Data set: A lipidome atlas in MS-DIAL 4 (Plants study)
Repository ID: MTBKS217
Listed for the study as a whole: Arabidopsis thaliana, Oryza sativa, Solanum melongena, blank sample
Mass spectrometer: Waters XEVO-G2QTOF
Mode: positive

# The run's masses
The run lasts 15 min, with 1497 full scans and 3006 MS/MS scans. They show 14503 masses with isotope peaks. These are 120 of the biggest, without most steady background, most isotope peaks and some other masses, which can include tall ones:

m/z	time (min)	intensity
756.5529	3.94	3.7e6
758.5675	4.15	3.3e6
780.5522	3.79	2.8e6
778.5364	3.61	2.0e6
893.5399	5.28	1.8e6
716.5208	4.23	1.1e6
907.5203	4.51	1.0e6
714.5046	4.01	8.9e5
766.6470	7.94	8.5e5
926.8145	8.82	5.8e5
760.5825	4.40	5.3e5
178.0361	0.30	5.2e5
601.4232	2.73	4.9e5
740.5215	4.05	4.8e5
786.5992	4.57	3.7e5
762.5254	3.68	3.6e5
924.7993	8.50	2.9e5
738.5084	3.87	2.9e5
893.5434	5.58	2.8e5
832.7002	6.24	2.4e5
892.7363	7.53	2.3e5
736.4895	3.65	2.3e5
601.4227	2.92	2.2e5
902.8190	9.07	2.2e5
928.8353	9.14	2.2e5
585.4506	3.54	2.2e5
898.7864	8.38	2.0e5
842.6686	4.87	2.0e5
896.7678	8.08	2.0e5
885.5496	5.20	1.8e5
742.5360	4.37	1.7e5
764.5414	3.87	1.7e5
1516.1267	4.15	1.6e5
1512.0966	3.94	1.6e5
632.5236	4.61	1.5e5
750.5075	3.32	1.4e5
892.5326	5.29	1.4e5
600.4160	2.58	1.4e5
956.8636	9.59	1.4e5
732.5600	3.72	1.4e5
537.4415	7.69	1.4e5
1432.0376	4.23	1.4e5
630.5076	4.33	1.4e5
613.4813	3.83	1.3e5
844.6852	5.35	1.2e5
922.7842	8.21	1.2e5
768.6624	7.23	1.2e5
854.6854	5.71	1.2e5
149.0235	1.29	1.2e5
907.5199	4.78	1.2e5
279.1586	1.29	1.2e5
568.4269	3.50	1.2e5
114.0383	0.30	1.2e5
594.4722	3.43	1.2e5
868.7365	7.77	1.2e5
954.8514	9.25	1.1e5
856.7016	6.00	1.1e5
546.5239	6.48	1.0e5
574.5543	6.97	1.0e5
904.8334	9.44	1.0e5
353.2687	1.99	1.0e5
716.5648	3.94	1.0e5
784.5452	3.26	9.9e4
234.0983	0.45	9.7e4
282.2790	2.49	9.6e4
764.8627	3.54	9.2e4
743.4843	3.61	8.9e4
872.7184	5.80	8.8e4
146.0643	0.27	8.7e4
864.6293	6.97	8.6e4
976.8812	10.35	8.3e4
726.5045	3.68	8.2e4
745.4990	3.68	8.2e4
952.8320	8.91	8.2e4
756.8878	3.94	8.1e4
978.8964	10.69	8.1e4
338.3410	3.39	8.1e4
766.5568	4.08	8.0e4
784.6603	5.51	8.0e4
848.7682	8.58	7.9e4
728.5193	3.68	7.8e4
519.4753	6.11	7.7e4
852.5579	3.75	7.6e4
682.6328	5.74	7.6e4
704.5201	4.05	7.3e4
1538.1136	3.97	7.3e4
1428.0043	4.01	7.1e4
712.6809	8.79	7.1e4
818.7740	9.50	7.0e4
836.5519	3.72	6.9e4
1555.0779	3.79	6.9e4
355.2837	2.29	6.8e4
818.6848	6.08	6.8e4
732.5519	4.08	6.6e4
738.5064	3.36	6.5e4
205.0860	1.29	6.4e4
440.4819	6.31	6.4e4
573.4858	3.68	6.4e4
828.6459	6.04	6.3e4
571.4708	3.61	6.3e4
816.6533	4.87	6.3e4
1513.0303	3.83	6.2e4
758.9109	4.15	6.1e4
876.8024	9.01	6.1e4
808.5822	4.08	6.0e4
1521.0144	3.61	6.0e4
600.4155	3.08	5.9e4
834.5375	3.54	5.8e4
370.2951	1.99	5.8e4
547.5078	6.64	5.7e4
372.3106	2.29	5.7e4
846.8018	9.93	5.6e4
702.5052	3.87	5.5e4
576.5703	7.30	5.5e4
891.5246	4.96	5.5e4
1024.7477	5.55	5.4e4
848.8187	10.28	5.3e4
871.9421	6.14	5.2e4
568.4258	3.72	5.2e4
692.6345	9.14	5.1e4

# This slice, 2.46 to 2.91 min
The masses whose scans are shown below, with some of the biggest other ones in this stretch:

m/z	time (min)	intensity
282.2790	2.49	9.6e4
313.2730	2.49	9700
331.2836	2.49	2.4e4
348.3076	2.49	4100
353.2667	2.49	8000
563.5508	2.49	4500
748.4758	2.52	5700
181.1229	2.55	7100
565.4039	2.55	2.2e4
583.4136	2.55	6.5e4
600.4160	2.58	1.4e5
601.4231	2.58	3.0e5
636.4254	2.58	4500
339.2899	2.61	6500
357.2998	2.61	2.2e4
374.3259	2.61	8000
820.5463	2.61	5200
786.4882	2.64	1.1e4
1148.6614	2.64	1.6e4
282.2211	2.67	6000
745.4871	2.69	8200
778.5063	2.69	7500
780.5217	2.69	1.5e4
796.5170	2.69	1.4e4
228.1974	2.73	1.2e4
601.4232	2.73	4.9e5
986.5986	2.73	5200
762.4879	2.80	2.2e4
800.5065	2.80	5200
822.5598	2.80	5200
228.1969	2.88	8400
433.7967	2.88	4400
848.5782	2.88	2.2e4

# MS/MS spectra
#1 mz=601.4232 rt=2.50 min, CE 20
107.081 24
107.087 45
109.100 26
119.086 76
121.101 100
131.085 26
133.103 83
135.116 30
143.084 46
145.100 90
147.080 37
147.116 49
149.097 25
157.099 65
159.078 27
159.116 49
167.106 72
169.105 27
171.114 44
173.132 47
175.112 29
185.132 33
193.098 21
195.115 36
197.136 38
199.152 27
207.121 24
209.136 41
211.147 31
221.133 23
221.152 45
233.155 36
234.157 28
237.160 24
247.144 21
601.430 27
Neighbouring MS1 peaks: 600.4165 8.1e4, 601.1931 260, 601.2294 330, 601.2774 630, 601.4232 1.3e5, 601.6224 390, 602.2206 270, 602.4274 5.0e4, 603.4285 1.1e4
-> The ion is C40H57O4+. Class: Prenol lipids.
Peak assignments: 601.430 C40H57O4+ (precursor); 233.155 C15H21O2+; 221.152 C14H21O2+; 221.133 C17H17+; 211.147 C16H19+; 195.115 C15H15+; 185.132 C14H17+; 175.112 C12H15O+; 173.132 C13H17+; 167.106 C10H15O2+; 159.116 C12H15+; 149.097 C10H13O+; 147.116 C11H15+; 147.080 C10H11O+; 145.100 C11H13+; 131.085 C10H11+; 119.086 C9H11+; 109.100 C8H13+

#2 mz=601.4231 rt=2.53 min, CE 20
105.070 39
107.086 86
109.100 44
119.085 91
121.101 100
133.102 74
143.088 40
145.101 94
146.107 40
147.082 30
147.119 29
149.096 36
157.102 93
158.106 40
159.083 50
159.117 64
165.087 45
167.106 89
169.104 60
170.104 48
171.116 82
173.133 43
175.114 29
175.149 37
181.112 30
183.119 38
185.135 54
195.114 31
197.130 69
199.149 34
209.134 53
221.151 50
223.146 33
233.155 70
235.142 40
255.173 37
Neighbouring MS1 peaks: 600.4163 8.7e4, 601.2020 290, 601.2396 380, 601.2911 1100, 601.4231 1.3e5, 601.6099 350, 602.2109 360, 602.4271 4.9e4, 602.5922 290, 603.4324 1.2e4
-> The ion is C40H57O4+. Class: Prenol lipids.
Peak assignments: 255.173 C18H23O+; 233.155 C15H21O2+; 199.149 C15H19+; 175.149 C13H19+; 173.133 C13H17+; 171.116 C13H15+; 167.106 C10H15O2+; 159.117 C12H15+; 157.102 C12H13+; 149.096 C10H13O+; 145.101 C11H13+; 133.102 C10H13+; 119.085 C9H11+; 109.100 C8H13+; 107.086 C8H11+; 105.070 C8H9+

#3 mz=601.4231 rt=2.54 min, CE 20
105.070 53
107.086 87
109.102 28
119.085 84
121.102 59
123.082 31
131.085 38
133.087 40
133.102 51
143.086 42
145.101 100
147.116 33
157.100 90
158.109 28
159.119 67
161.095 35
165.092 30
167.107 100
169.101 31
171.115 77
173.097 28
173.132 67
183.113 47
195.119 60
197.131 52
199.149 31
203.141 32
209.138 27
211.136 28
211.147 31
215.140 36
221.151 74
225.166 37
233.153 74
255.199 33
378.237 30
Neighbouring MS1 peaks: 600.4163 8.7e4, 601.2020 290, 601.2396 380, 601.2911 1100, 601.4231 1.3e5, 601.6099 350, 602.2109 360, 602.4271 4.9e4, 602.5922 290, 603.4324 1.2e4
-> The ion is C40H57O4+. Class: Prenol lipids.
Peak assignments: 233.153 C15H21O2+; 211.147 C16H19+; 199.149 C15H19+; 197.131 C15H17+; 173.132 C13H17+; 173.097 C12H13O+; 169.101 C13H13+; 167.107 C10H15O2+; 165.092 C10H13O2+; 161.095 C11H13O+; 157.100 C12H13+; 147.116 C11H15+; 145.101 C11H13+; 143.086 C11H11+; 133.102 C10H13+; 131.085 C10H11+; 119.085 C9H11+; 109.102 C8H13+; 107.086 C8H11+; 105.070 C8H9+

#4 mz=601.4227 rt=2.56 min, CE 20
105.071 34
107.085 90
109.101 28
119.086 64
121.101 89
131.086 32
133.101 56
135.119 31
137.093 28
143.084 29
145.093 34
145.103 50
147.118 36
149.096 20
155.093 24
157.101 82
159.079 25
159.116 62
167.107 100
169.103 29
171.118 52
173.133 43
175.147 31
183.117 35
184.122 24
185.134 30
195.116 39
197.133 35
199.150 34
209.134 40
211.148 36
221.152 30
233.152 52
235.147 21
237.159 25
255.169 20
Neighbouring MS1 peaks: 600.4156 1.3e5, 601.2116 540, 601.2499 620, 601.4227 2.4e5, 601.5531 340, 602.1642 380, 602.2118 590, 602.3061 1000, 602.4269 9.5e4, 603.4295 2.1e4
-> The ion is C40H57O4+. Class: Prenol lipids.
Peak assignments: 235.147 C18H19+; 233.152 C15H21O2+; 221.152 C14H21O2+; 211.148 C16H19+; 209.134 C16H17+; 197.133 C15H17+; 195.116 C15H15+; 183.117 C14H15+; 175.147 C13H19+; 173.133 C13H17+; 171.118 C13H15+; 167.107 C10H15O2+; 159.116 C12H15+; 159.079 C11H11O+; 157.101 C12H13+; 149.096 C10H13O+; 147.118 C11H15+; 143.084 C11H11+; 133.101 C10H13+; 131.086 C10H11+; 119.086 C9H11+; 109.101 C8H13+; 107.085 C8H11+; 105.071 C8H9+

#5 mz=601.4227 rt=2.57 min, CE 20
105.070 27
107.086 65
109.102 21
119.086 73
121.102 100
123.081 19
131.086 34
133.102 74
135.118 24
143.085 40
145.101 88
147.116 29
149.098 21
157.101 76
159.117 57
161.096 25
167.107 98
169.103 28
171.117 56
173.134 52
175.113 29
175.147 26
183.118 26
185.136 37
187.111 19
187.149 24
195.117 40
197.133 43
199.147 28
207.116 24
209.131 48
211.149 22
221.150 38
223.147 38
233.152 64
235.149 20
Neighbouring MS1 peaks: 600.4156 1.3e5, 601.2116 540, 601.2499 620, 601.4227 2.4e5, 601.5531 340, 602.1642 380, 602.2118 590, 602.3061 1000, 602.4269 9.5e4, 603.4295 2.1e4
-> The ion is C40H57O4+. Class: Prenol lipids.
Peak assignments: 235.149 C18H19+; 233.152 C15H21O2+; 223.147 C17H19+; 211.149 C16H19+; 209.131 C16H17+; 207.116 C16H15+; 199.147 C15H19+; 197.133 C15H17+; 195.117 C15H15+; 187.149 C14H19+; 187.111 C13H15O+; 183.118 C14H15+; 175.147 C13H19+; 175.113 C12H15O+; 171.117 C13H15+; 167.107 C10H15O2+; 161.096 C11H13O+; 159.117 C12H15+; 157.101 C12H13+; 147.116 C11H15+; 145.101 C11H13+; 143.085 C11H11+; 133.102 C10H13+; 131.086 C10H11+; 123.081 C8H11O+; 119.086 C9H11+; 109.102 C8H13+; 107.086 C8H11+; 105.070 C8H9+

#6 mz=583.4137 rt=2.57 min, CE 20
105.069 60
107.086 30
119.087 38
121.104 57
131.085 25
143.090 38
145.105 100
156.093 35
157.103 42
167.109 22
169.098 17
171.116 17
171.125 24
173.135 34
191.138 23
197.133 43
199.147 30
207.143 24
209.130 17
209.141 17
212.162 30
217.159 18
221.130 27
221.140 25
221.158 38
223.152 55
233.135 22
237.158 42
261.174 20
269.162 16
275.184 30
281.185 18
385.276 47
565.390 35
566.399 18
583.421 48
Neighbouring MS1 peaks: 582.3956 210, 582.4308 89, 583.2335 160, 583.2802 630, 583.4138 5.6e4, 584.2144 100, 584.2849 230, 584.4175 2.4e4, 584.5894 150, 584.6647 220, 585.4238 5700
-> Ion formula probably C40H55O3+. Much of the strong signal is not assigned to this ion.

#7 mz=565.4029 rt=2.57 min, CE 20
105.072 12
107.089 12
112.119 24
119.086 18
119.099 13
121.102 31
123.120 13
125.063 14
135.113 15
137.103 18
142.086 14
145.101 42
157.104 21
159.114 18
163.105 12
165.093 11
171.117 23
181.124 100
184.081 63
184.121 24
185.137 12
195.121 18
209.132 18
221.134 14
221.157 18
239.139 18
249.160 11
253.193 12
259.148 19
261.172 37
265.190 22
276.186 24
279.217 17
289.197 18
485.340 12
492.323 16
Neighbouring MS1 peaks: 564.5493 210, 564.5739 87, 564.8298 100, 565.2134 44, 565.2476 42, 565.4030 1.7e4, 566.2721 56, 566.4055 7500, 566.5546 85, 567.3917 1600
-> Ion formula probably C40H53O2+. This ion alone may not settle the call.

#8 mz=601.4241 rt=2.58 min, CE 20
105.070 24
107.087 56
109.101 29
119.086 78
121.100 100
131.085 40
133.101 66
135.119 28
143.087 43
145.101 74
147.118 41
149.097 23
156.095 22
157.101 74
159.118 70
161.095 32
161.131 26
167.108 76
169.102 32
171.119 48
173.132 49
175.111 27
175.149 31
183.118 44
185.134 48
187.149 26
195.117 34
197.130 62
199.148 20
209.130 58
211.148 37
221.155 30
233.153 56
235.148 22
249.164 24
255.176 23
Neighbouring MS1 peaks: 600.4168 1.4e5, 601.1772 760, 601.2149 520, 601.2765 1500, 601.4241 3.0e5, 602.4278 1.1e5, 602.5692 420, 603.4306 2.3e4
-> The ion is C40H57O4+. Class: Prenol lipids.
Peak assignments: 255.176 C18H23O+; 249.164 C19H21+; 235.148 C18H19+; 233.153 C15H21O2+; 221.155 C14H21O2+; 211.148 C16H19+; 199.148 C15H19+; 195.117 C15H15+; 187.149 C14H19+; 183.118 C14H15+; 175.149 C13H19+; 175.111 C12H15O+; 173.132 C13H17+; 169.102 C13H13+; 161.095 C11H13O+; 157.101 C12H13+; 149.097 C10H13O+; 145.101 C11H13+; 133.101 C10H13+; 131.085 C10H11+; 119.086 C9H11+; 109.101 C8H13+; 107.087 C8H11+; 105.070 C8H9+

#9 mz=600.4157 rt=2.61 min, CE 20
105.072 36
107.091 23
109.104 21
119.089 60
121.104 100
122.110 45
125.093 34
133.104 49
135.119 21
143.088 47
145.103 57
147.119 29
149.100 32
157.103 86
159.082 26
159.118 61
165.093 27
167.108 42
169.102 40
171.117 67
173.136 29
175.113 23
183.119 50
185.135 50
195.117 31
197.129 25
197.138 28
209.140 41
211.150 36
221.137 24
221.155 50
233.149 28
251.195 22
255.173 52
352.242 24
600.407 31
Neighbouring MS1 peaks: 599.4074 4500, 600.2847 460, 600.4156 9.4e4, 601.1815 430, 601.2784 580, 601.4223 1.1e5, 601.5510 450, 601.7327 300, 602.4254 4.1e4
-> By mass alone: 171.117 C13H15+, 169.102 C13H13+, 167.108 C10H15O2+, 159.118 C12H15+.

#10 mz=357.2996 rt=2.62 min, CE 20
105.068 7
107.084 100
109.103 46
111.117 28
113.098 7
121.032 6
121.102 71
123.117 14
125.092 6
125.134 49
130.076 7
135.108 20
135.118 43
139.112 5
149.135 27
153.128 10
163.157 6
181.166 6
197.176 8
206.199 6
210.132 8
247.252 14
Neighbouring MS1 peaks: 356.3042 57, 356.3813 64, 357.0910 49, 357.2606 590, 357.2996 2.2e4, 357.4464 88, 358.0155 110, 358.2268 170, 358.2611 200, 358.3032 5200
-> The ion is C21H41O4+.
Peak assignments: 153.128 C10H17O+; 139.112 C9H15O+; 123.117 C9H15+; 111.117 C8H15+; 107.084 C8H11+

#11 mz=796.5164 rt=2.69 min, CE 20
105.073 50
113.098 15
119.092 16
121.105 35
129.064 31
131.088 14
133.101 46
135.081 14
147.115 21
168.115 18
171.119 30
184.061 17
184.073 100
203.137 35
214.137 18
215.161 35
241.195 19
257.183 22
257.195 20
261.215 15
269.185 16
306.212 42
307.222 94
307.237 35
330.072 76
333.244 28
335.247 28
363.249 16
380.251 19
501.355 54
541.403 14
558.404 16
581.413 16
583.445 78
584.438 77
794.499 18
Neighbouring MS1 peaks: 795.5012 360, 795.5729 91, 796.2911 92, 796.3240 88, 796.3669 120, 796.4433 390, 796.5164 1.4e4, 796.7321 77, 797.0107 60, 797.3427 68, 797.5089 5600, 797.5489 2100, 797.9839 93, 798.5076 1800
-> By mass alone: 133.101 C10H13+.

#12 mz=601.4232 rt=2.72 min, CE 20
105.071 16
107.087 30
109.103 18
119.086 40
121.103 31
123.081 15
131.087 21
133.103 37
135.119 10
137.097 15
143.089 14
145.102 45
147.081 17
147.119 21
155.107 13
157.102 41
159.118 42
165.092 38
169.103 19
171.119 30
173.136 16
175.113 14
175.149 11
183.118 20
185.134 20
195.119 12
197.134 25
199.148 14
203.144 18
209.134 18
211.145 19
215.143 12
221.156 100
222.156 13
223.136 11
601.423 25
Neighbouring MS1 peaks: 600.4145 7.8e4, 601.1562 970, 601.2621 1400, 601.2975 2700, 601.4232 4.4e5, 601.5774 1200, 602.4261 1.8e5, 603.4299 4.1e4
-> The ion is C40H57O4+. This scan alone may not settle the call.

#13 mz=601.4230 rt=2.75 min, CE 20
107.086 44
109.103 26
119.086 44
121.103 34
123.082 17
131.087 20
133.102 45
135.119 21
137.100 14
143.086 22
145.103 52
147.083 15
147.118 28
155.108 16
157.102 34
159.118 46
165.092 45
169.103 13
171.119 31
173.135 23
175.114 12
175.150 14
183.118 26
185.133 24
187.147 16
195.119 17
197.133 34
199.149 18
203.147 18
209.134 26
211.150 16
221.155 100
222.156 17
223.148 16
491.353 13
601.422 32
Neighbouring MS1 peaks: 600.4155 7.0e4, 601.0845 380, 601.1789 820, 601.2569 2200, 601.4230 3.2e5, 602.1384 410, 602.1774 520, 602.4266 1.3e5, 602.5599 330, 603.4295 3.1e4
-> The ion is C40H57O4+. Class: Prenol lipids.
Peak assignments: 601.422 C40H57O4+ (precursor); 491.353 C33H47O3+; 223.148 C17H19+; 221.155 C14H21O2+; 209.134 C16H17+; 199.149 C15H19+; 197.133 C15H17+; 187.147 C14H19+; 185.133 C14H17+; 183.118 C14H15+; 159.118 C12H15+; 157.102 C12H13+; 155.108 C9H15O2+; 147.118 C11H15+; 143.086 C11H11+; 133.102 C10H13+; 119.086 C9H11+; 107.086 C8H11+

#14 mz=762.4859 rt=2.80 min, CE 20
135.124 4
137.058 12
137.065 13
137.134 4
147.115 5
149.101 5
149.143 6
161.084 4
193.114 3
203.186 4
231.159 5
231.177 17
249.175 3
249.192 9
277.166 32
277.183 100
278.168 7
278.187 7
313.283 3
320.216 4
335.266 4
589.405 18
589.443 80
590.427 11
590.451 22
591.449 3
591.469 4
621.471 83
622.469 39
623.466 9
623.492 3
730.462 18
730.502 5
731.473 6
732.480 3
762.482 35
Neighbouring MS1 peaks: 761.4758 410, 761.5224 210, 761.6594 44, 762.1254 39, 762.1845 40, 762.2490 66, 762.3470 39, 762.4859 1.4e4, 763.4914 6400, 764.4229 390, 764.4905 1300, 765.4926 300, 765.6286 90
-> Mass differences fit CH4O to 730.462, C2H8NO4P to 621.471.

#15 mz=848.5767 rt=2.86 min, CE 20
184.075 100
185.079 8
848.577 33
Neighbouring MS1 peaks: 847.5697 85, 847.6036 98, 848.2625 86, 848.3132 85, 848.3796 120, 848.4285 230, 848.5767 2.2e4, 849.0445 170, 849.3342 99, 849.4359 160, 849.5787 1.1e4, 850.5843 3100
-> Probably PC 40:7;O, C48H82NO9P, as [M+H]+.
Peak assignments: 848.577 C48H83NO9P+ (precursor); 184.075 C12H10NO+

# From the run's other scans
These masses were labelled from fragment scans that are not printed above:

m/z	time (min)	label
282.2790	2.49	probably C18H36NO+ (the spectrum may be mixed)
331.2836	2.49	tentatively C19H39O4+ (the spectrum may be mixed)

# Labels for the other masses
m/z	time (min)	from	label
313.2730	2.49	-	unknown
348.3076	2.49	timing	probably [M+NH4]+ of the molecule that gives 331.2836 (tentatively C19H38O4)
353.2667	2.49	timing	probably [M+Na]+ of the molecule that gives 331.2836 (tentatively C19H38O4)
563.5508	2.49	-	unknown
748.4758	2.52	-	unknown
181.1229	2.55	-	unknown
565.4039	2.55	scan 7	tentatively C40H53O2+
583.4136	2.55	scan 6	tentatively C40H55O3+ (the spectrum may be mixed)
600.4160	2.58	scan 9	unknown
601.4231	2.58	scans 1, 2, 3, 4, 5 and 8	C40H57O4+
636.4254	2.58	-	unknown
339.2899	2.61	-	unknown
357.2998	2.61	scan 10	C21H41O4+
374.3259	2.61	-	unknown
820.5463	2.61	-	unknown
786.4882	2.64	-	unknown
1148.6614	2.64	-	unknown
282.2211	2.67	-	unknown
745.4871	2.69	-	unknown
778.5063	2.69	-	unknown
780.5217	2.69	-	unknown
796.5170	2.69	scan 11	unknown
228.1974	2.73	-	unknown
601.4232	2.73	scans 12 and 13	probably C40H57O4+
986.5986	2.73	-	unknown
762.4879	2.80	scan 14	unknown
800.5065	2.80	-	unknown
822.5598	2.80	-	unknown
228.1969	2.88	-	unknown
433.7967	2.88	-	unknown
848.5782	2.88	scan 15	likely PC 40:7;O, C48H82NO9P [M+H]+

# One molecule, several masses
- At 2.49 min, 3 masses probably come from one molecule, C19H38O4: 331.2836 [M+H]+, 353.2667 [M+Na]+ and 348.3076 [M+NH4]+.